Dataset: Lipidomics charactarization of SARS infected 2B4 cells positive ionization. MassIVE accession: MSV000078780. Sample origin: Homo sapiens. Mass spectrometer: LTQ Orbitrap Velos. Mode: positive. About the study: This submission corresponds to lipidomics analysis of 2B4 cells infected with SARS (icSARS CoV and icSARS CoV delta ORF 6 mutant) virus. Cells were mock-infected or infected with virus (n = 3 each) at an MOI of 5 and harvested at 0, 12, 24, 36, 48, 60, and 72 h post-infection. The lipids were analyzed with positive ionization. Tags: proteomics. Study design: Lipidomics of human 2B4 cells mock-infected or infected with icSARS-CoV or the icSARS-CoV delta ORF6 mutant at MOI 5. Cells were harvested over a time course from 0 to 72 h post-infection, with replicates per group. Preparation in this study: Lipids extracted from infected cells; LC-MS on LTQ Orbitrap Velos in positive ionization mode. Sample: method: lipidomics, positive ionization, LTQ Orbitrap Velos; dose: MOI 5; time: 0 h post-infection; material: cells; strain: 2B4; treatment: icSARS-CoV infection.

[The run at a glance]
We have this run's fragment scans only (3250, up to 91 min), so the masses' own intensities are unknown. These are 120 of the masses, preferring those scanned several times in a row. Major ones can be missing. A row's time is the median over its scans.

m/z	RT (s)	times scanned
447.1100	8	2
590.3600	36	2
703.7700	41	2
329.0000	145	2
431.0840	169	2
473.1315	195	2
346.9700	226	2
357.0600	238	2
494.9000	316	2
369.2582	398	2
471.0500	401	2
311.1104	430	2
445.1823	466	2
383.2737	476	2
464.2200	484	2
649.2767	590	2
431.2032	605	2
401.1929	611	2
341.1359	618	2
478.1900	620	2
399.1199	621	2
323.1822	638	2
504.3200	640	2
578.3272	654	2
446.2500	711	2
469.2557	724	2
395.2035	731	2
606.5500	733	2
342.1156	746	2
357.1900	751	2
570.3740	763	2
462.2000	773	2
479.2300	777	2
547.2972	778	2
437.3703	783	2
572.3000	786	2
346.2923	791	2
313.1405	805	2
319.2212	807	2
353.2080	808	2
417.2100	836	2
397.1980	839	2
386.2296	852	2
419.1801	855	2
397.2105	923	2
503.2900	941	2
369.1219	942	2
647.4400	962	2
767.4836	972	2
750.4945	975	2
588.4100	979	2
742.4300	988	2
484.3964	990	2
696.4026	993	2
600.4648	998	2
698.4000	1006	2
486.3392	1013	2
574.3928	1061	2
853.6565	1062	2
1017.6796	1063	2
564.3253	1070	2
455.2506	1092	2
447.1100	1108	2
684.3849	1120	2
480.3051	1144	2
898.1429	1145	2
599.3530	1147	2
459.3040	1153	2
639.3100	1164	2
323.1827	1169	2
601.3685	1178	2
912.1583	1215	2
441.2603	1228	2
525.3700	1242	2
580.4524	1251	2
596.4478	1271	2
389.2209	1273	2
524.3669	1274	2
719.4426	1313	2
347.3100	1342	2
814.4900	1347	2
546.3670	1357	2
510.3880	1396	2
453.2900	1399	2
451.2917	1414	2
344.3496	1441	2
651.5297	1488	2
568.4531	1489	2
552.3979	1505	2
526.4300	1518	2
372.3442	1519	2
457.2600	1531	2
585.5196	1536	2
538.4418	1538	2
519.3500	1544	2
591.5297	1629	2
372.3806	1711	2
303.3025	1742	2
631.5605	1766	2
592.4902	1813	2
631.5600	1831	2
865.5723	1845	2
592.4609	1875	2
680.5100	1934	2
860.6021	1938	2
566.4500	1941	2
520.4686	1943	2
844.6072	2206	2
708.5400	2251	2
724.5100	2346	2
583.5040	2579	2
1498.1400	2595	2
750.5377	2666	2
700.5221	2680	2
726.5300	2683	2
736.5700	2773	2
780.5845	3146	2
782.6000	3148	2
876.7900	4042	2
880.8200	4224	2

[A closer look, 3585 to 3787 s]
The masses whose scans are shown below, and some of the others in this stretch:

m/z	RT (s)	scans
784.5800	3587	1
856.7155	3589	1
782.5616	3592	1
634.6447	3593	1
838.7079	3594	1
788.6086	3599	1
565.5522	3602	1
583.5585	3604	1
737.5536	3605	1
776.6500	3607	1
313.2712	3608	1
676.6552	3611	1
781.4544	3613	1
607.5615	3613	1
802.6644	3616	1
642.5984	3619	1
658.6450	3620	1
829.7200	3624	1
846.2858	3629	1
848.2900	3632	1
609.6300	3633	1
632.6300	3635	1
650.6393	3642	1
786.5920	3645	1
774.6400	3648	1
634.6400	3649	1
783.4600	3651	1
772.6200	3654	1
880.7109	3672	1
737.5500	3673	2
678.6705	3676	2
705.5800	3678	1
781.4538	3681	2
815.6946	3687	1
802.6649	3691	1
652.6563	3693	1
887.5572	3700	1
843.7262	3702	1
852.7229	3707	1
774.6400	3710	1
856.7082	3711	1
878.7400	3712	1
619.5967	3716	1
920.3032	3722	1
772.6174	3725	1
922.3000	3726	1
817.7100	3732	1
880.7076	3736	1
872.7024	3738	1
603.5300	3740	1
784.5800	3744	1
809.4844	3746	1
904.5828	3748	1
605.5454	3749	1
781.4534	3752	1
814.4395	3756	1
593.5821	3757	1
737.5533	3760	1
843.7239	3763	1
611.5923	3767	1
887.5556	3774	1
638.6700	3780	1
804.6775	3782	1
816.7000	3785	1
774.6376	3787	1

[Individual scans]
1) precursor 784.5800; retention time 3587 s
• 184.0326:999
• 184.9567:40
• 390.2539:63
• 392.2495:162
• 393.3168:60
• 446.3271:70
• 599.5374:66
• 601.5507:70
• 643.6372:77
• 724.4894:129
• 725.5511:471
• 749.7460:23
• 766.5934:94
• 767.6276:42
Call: Tentative composition C44H83NO8P+.

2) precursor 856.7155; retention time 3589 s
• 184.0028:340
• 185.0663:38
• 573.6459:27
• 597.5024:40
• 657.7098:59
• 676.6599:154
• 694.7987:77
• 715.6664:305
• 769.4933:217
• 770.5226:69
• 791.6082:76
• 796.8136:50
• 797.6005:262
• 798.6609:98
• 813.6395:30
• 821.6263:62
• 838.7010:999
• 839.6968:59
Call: Tentative composition C50H98NO9+.

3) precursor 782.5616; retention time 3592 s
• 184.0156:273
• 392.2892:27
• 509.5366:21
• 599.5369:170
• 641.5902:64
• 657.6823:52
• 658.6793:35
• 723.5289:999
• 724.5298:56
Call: Ion formula C42H82NNaO8P+; adduct and structure open. A better scan would help confirm this.
Peaks:
  m/z 184.0156 C7H7NO3P+

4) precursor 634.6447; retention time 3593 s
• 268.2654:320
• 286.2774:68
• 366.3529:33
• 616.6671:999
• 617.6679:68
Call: Ion formula C42H84NO2+; adduct and structure open. A better scan would help confirm this. Much of the strong signal is not assigned to this ion.

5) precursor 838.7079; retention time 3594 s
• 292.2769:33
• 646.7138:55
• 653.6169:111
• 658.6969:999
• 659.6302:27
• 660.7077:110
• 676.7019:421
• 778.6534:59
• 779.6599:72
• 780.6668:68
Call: Ion formula C50H96NO8+; adduct and structure open. A better scan would help confirm this.
Peaks:
  m/z 778.6534 C47H88NO7+ (C3H8O lost)
  m/z 780.6668 C47H90NO7+ (C3H6O lost)

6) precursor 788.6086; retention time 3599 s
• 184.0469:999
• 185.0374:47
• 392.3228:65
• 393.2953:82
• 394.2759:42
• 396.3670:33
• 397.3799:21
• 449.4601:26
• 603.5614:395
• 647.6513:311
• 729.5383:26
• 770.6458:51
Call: Tentative composition C44H87NO8P+. A better scan would help confirm this.

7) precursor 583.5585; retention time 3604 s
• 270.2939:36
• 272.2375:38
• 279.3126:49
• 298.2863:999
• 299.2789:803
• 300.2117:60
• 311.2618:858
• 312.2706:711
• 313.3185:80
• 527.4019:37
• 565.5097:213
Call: Tentative composition C37H75O4+. A better scan would help confirm this.

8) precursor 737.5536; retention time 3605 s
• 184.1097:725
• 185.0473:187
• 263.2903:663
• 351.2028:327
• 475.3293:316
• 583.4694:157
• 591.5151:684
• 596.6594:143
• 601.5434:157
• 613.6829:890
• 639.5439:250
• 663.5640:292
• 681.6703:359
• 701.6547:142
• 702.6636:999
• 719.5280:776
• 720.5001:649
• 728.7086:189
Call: Tentative composition C42H78N2O6P+. A better scan would help confirm this.

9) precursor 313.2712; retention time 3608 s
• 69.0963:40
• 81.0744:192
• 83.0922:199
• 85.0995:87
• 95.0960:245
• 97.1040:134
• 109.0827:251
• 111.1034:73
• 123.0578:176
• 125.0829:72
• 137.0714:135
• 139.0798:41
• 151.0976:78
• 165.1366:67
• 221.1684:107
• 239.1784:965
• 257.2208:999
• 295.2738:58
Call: Tentative composition C19H37O3+. A better scan would help confirm this. Much of the strong signal is not assigned to this ion.

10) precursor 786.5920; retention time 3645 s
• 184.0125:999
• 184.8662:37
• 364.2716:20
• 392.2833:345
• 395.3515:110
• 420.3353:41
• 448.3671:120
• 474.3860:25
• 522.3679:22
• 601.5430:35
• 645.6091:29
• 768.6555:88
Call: Tentative composition C44H85NO8P+. A better scan would help confirm this.

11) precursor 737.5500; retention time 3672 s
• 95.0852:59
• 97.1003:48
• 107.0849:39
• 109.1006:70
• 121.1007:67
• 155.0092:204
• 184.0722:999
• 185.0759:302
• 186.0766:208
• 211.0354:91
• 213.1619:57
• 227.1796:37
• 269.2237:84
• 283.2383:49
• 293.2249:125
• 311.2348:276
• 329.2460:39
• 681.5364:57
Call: Probably SM 37:5;O2, C42H77N2O6P, as [M+H]+.
Peaks:
  m/z 95.0852 C7H11+
  m/z 97.1003 C7H13+
  m/z 109.1006 C8H13+
  m/z 121.1007 C9H13+
  m/z 155.0092 C3H8O5P+
  m/z 184.0722 C5H15NO4P+
  m/z 211.0354 C6H12O6P+
  m/z 213.1619 C16H21+
  m/z 269.2237 C20H29+
  m/z 293.2249 C22H29+
  m/z 311.2348 C22H31O+

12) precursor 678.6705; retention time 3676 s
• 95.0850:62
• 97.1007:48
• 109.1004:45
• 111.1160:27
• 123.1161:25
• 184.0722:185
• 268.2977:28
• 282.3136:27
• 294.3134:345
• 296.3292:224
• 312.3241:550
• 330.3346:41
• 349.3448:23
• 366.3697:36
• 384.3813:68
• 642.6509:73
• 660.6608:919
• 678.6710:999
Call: C44H88NO3+; most likely C44H87NO3 as [M+H]+. No structure assigned. Likely class: Sphingolipids.
Peaks:
  m/z 95.0850 C7H11+
  m/z 97.1007 C7H13+
  m/z 109.1004 C8H13+
  m/z 294.3134 C20H40N+
  m/z 296.3292 C20H42N+
  m/z 312.3241 C20H42NO+
  m/z 330.3346 C20H44NO2+
  m/z 384.3813 C24H50NO2+
  m/z 642.6509 C44H84NO+ (2 H2O lost)
  m/z 660.6608 C44H86NO2+ (H2O lost)
  m/z 678.6710 precursor

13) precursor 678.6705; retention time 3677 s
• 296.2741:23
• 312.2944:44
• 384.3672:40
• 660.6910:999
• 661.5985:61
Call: Ion formula C44H88NO3+; adduct and structure open. A better scan would help confirm this. Much of the strong signal is not assigned to this ion.

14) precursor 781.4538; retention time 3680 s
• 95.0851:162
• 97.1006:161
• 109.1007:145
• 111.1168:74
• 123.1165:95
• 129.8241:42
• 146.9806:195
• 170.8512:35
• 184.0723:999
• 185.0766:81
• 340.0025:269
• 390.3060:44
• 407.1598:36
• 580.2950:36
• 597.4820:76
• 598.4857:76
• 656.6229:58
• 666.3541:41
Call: Small ions: 123.1165 C9H15+, 111.1168 C8H15+, 109.1007 C8H13+, 97.1006 C7H13+, 95.0851 C7H11+.

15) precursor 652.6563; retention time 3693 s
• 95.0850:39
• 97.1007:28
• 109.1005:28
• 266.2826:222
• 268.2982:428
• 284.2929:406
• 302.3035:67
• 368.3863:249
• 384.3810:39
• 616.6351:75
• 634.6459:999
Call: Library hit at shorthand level: Cer 42:0;O2 | C42H85NO3 | [M+H]+.
Peaks:
  m/z 95.0850 C7H11+
  m/z 97.1007 C7H13+
  m/z 109.1005 C8H13+
  m/z 266.2826 C18H36N+
  m/z 268.2982 C18H38N+
  m/z 284.2929 C18H38NO+
  m/z 302.3035 C18H40NO2+
  m/z 368.3863 C24H50NO+
  m/z 616.6351 C42H82NO+ (2 H2O lost)
  m/z 634.6459 C42H84NO2+ (H2O lost)

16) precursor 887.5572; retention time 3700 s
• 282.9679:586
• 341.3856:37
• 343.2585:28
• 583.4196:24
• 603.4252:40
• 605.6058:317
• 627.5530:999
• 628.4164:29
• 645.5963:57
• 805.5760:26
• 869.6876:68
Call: C47H84O13P+; most likely C47H83O13P as [M+H]+. No structure assigned. A better scan would help confirm this.
Peaks:
  m/z 627.5530 C38H75O6+

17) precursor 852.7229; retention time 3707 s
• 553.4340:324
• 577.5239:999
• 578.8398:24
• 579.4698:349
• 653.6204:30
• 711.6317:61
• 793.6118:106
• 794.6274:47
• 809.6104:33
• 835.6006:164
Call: Tentative composition C51H98NO8+. A better scan would help confirm this.

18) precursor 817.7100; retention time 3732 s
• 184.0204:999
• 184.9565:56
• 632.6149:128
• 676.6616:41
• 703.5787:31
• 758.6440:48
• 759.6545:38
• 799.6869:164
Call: Ion formula C47H98N2O6P+; adduct and structure open. A better scan would help confirm this. Much of the strong signal is not assigned to this ion.

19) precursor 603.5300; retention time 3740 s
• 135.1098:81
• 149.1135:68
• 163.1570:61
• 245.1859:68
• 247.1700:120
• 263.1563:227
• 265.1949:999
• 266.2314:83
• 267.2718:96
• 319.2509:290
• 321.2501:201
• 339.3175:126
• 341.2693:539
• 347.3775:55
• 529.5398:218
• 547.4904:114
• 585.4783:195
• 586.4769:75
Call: Tentative composition C39H71O4+.

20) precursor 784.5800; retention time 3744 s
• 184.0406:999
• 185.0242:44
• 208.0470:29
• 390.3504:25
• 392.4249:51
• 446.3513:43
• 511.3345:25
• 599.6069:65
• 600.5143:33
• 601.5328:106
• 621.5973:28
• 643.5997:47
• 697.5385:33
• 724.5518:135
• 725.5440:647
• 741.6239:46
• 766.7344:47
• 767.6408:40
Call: Tentative composition C44H83NO8P+.

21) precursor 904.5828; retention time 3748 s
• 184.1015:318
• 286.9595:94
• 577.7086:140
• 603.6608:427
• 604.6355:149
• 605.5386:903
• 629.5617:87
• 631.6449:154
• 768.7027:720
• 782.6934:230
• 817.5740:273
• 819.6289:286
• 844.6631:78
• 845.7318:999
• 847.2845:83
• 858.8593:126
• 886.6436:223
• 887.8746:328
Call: Tentative composition C47H87NO13P+. Much of the strong signal is not assigned to this ion.

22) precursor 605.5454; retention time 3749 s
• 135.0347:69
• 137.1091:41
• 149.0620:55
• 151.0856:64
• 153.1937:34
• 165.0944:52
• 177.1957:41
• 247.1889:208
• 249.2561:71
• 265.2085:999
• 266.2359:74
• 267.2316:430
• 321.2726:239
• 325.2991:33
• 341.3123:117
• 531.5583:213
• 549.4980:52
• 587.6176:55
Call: Ion formula C39H73O4+; adduct and structure open. A better scan would help confirm this.

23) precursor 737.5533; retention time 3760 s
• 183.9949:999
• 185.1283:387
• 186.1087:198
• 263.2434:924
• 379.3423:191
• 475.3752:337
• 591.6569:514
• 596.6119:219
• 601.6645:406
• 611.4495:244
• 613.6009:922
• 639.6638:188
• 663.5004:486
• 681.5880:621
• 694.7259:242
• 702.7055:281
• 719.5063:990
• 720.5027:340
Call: Tentative composition C42H78N2O6P+. A better scan would help confirm this.

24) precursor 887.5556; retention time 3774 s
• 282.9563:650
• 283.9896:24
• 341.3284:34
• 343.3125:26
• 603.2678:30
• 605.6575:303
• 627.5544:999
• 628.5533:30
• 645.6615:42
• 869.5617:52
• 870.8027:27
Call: A weak lead: PI 38:4, C47H83O13P, [M+H]+. A better scan would help confirm this.
Peaks:
  m/z 627.5544 C38H75O6+

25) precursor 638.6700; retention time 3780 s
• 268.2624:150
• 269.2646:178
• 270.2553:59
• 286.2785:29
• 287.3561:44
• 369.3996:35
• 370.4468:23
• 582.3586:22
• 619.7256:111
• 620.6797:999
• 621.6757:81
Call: Likely inorganic or metal-containing ion. A better scan would help confirm this.

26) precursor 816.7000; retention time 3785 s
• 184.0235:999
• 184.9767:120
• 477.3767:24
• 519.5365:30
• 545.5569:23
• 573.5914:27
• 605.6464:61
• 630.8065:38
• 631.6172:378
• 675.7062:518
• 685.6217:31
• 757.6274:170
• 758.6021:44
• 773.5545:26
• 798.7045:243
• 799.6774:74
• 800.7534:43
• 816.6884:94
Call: Tentative composition C47H96N2O6P+. What was isolated is the M+1 isotope of that ion.

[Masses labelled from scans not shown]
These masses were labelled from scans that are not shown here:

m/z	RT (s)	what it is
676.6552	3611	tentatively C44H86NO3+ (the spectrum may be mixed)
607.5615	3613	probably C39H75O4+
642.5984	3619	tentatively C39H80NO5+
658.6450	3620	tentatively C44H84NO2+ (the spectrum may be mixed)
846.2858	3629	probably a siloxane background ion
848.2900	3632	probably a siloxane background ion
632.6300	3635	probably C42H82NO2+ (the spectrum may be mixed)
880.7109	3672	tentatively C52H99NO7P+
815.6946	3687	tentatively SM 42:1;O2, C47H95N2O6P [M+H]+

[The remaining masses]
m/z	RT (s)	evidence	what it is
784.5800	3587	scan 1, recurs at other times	tentatively C44H83NO8P+ (perhaps background, or a peak's tail)
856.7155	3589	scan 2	tentatively C50H98NO9+
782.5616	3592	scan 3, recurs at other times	probably C42H82NNaO8P+ (perhaps background, or a peak's tail)
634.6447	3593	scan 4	probably C42H84NO2+ (the spectrum may be mixed)
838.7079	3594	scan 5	probably C50H96NO8+
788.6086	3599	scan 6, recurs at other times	tentatively C44H87NO8P+ (perhaps background, or a peak's tail)
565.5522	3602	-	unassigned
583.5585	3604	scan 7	tentatively C37H75O4+
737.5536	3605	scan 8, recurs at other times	tentatively C42H78N2O6P+ (perhaps background, or a peak's tail)
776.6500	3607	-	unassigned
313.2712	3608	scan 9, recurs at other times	tentatively C19H37O3+ (the spectrum may be mixed) (perhaps background, or a peak's tail)
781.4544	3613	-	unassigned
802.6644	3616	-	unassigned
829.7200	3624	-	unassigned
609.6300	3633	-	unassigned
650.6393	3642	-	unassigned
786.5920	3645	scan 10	tentatively C44H85NO8P+
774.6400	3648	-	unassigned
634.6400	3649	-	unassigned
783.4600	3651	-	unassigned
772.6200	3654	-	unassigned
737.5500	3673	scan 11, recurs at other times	likely SM 37:5;O2, C42H77N2O6P [M+H]+ (perhaps background, or a peak's tail)
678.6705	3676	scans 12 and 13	probably C44H87NO3 [M+H]+
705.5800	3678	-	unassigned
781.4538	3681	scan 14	unassigned
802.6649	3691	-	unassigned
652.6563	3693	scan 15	putatively Cer 42:0;O2, C42H85NO3 [M+H]+
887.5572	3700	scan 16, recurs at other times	probably C47H83O13P [M+H]+ (perhaps background, or a peak's tail)
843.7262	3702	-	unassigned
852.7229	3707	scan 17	tentatively C51H98NO8+
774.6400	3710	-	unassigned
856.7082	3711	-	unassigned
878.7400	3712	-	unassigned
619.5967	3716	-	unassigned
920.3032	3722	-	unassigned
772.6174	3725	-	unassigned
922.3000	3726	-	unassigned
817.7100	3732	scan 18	probably C47H98N2O6P+ (the spectrum may be mixed)
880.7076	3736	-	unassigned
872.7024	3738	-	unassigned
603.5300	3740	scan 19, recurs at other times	tentatively C39H71O4+ (perhaps background, or a peak's tail)
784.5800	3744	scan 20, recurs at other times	tentatively C44H83NO8P+ (perhaps background, or a peak's tail)
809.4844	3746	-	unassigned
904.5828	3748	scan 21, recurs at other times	tentatively C47H87NO13P+ (the spectrum may be mixed) (perhaps background, or a peak's tail)
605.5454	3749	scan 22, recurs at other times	probably C39H73O4+ (perhaps background, or a peak's tail)
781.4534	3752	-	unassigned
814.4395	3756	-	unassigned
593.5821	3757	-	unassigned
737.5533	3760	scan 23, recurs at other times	tentatively C42H78N2O6P+ (perhaps background, or a peak's tail)
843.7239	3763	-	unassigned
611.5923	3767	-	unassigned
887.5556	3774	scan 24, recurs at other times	tentatively PI 38:4, C47H83O13P [M+H]+ (perhaps background, or a peak's tail)
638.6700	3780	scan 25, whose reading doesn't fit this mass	unassigned
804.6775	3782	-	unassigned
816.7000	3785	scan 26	perhaps an isotope peak of C47H96N2O6P+
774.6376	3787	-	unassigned